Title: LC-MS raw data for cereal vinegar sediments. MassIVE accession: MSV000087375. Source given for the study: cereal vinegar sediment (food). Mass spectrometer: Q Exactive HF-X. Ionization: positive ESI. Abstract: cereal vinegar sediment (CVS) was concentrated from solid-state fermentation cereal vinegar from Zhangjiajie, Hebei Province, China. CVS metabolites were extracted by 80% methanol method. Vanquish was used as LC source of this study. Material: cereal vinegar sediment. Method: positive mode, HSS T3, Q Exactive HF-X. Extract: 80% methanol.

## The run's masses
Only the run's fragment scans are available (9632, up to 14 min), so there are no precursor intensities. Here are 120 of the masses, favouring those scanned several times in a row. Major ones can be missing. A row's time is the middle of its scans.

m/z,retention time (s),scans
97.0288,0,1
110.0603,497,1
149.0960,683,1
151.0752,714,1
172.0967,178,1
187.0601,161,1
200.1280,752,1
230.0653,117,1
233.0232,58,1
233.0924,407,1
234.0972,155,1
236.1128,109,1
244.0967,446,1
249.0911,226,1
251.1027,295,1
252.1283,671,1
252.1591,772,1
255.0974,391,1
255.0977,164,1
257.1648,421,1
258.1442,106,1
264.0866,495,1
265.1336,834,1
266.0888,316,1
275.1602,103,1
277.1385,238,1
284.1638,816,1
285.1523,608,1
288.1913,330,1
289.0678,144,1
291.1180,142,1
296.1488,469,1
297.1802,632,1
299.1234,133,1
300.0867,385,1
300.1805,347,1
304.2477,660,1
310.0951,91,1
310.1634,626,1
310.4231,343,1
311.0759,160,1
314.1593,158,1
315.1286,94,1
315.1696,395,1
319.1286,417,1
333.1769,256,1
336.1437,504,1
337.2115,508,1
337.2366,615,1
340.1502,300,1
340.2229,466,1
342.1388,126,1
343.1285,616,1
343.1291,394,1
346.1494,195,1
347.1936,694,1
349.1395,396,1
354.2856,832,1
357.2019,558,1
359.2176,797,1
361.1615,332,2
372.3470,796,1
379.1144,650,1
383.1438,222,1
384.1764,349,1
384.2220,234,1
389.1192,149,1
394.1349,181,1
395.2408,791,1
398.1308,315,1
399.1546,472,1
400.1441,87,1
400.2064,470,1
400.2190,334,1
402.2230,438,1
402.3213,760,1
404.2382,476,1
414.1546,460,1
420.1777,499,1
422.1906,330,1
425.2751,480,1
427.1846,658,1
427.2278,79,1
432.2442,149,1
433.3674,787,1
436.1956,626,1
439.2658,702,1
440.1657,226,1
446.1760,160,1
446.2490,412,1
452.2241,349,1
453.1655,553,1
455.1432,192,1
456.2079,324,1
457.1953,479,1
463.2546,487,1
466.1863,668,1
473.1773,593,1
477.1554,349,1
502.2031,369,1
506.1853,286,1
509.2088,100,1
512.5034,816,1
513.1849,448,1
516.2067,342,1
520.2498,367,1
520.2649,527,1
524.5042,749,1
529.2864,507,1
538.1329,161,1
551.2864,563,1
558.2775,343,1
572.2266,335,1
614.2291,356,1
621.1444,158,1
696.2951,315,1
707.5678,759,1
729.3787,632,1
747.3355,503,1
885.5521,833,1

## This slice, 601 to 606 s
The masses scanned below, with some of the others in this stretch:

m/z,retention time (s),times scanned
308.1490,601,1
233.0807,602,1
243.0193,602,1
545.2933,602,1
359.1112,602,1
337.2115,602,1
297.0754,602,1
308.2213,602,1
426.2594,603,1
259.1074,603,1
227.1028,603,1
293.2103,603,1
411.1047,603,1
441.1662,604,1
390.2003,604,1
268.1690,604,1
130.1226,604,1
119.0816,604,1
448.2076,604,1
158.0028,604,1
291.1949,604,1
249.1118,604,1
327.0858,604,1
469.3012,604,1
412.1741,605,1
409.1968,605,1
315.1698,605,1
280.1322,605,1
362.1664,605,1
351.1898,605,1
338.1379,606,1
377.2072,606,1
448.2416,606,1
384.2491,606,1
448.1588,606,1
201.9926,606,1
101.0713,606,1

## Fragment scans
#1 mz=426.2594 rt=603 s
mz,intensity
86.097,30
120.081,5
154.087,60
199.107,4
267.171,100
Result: Formula candidates: C21H36N3O6+, score 0.51. The first would be C21H35N3O6 as [M+H]+. Under C21H36N3O6+: fragment formulas: 267.171 C14H23N2O3+, 154.087 C8H12NO2+, 120.081 C8H10N+, 86.097 C5H12N+.

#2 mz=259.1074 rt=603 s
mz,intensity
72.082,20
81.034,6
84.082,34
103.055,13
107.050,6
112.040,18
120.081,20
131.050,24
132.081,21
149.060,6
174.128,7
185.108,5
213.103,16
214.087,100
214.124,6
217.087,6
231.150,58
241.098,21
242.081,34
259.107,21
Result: Ion C14H15N2O3+, likely [M+H]+ of C14H14N2O3; structure open. (p = 0.85).
Fragment ions: 72.082 C4H10N+ loss of C10H5NO3; 81.034 C5H5O+ loss of C9H10N2O2; 84.082 C5H10N+ loss of C9H5NO3; 103.055 C8H7+ loss of C6H8N2O3; 107.050 C7H7O+ loss of C7H8N2O2; 112.040 C5H6NO2+ loss of C9H9NO; 120.081 C8H10N+ loss of C6H5NO3; 131.050 C9H7O+ loss of C5H8N2O2; 132.081 C9H10N+ loss of C5H5NO3; 149.060 C9H9O2+ loss of C5H6N2O; 185.108 C12H13N2+ loss of C2H2O3; 213.103 C13H13N2O+ loss of CH2O2; 214.087 C13H12NO2+ loss of CH3NO; 217.087 C13H13O3+ loss of CH2N2; 241.098 C14H13N2O2+ loss of H2O; 259.107 C14H15N2O3+ precursor

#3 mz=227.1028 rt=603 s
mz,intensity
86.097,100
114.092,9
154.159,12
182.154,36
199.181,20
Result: Small ions: 114.092 C6H12NO+, 86.097 C5H12N+.

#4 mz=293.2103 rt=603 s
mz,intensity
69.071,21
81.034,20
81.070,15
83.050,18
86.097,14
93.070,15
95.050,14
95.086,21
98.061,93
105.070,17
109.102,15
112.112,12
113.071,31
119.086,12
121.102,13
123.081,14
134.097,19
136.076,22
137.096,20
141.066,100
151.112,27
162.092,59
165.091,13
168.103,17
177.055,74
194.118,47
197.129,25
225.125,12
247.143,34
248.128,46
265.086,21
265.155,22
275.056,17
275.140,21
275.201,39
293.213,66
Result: Mass differences fit H2O to 275.201. Small ions: 151.112 C10H15O+, 137.096 C9H13O+, 123.081 C8H11O+, 121.102 C9H13+, 119.086 C9H11+, 112.112 C7H14N+, 109.102 C8H13+, 105.070 C8H9+, 95.086 C7H11+, 95.050 C6H7O+, 93.070 C7H9+, 86.097 C5H12N+, 83.050 C5H7O+, 81.070 C6H9+, 81.034 C5H5O+, 69.071 C5H9+.

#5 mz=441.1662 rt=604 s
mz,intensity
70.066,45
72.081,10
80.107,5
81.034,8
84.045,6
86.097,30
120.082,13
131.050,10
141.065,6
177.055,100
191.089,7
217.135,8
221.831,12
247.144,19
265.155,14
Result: Small ions: 120.082 C8H10N+, 86.097 C5H12N+, 84.045 C4H6NO+, 72.081 C4H10N+, 70.066 C4H8N+.

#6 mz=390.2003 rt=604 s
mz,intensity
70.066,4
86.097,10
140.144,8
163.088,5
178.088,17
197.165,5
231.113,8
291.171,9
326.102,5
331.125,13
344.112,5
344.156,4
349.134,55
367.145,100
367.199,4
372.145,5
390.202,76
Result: Best ion formula, uncertain: C18H29N3NaO5+. Another ion of the same compound would help confirm this. Much of the strong signal is not assigned to this ion.

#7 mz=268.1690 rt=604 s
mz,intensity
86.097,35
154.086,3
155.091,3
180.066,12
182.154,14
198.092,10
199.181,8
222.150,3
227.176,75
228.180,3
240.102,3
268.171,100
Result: Best ion formula, uncertain: C18H22NO+.

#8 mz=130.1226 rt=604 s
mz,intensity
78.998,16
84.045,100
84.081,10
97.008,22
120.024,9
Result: Best ion formula, uncertain: C7H16NO+. This spectrum alone may not be enough to confirm it. Much of the strong signal is not assigned to this ion.

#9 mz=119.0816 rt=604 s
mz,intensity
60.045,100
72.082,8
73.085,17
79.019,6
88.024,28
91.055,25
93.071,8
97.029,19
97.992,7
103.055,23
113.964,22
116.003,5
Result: Best ion formula, uncertain: C4H11N2O2+. Another ion of the same compound would help confirm this. Much of the strong signal is not assigned to this ion.

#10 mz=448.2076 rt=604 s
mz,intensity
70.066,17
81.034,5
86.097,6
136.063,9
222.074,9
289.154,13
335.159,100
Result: Small ions: 136.063 C5H6N5+, 86.097 C5H12N+.

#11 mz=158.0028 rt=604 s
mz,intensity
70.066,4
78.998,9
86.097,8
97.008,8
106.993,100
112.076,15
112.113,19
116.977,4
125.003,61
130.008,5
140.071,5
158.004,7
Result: Not annotated.

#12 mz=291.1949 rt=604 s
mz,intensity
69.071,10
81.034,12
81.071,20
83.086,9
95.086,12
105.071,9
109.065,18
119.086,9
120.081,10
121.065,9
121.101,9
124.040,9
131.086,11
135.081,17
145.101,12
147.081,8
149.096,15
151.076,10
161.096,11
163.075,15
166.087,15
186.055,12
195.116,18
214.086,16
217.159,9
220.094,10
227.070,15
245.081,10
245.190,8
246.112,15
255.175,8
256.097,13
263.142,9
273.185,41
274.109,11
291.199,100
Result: Mass differences fit H2O to 273.185, 2 H2O to 255.175, CH2O2 to 245.190. Small ions: 147.081 C10H11O+, 135.081 C9H11O+, 131.086 C10H11+, 121.101 C9H13+, 121.065 C8H9O+, 119.086 C9H11+, 109.065 C7H9O+, 105.071 C8H9+, 95.086 C7H11+, 83.086 C6H11+, 81.071 C6H9+, 81.034 C5H5O+, 69.071 C5H9+.

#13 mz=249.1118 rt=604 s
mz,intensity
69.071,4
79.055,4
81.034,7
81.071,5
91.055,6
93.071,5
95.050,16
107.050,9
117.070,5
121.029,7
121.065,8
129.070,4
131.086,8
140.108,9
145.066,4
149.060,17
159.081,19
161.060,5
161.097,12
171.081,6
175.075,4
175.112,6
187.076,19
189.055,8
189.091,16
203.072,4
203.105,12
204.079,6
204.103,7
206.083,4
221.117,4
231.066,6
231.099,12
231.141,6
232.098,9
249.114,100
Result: Ion formula C14H17O4+; adduct and structure open. (p = 0.98).
Fragment ions: 69.071 C5H9+ loss of C9H8O4; 79.055 C6H7+ loss of C8H10O4; 81.034 C5H5O+ loss of C9H12O3; 81.071 C6H9+ loss of C8H8O4; 91.055 C7H7+ loss of C7H10O4; 93.071 C7H9+ loss of C7H8O4; 95.050 C6H7O+ loss of C8H10O3; 107.050 C7H7O+ loss of C7H10O3; 117.070 C9H9+ loss of C5H8O4; 121.029 C7H5O2+ loss of C7H12O2; 121.065 C8H9O+ loss of C6H8O3; 129.070 C10H9+ loss of C4H8O4; 131.086 C10H11+ loss of C4H6O4; 145.066 C10H9O+ loss of C4H8O3; 149.060 C9H9O2+ loss of C5H8O2; 159.081 C11H11O+ loss of C3H6O3; 161.060 C10H9O2+ loss of C4H8O2; 161.097 C11H13O+ loss of C3H4O3; 171.081 C12H11O+ loss of C2H6O3; 175.075 C11H11O2+ loss of C3H6O2; 175.112 C12H15O+ loss of C2H2O3; 187.076 C12H11O2+ loss of C2H6O2; 189.055 C11H9O3+ loss of C3H8O; 189.091 C12H13O2+ loss of C2H4O2; 203.072 C12H11O3+ loss of C2H6O; 204.079 C12H12O3+•; 221.117 C13H17O3+ loss of CO; 249.114 C14H17O4+ precursor

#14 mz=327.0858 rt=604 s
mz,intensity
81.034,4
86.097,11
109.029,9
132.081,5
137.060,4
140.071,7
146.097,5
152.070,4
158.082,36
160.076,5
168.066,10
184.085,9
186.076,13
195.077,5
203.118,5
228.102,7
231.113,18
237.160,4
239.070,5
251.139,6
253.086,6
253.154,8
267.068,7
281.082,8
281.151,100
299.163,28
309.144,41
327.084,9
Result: Small ions: 158.082 C7H12NO3+, 140.071 C7H10NO2+, 109.029 C6H5O2+, 86.097 C5H12N+.

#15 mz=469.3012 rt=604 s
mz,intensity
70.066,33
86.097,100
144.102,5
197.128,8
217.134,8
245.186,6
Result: Small ions: 86.097 C5H12N+, 70.066 C4H8N+. Formula candidates: C23H41N4O6+, score 0.08.

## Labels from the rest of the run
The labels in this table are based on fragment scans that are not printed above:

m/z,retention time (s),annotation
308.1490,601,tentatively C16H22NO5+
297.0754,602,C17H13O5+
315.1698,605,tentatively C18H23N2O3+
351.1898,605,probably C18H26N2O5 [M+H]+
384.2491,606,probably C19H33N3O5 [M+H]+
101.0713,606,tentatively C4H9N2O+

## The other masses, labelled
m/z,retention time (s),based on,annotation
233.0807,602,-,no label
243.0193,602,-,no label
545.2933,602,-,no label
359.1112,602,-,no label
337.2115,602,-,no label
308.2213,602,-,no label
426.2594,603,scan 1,no label
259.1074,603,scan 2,probably C14H14N2O3 [M+H]+
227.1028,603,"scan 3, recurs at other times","no label (perhaps background, or a peak's tail)"
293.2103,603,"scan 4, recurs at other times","no label (perhaps background, or a peak's tail)"
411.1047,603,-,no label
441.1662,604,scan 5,no label
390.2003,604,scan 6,tentatively C18H29N3NaO5+ (the spectrum may be mixed)
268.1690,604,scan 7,tentatively C18H22NO+
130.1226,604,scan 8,tentatively C7H16NO+ (the spectrum may be mixed)
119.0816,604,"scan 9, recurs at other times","tentatively C4H11N2O2+ (the spectrum may be mixed) (perhaps background, or a peak's tail)"
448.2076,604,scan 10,no label
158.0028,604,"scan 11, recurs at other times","no label (perhaps background, or a peak's tail)"
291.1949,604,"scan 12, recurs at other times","no label (perhaps background, or a peak's tail)"
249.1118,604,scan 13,C14H17O4+
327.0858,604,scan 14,no label
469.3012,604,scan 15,no label
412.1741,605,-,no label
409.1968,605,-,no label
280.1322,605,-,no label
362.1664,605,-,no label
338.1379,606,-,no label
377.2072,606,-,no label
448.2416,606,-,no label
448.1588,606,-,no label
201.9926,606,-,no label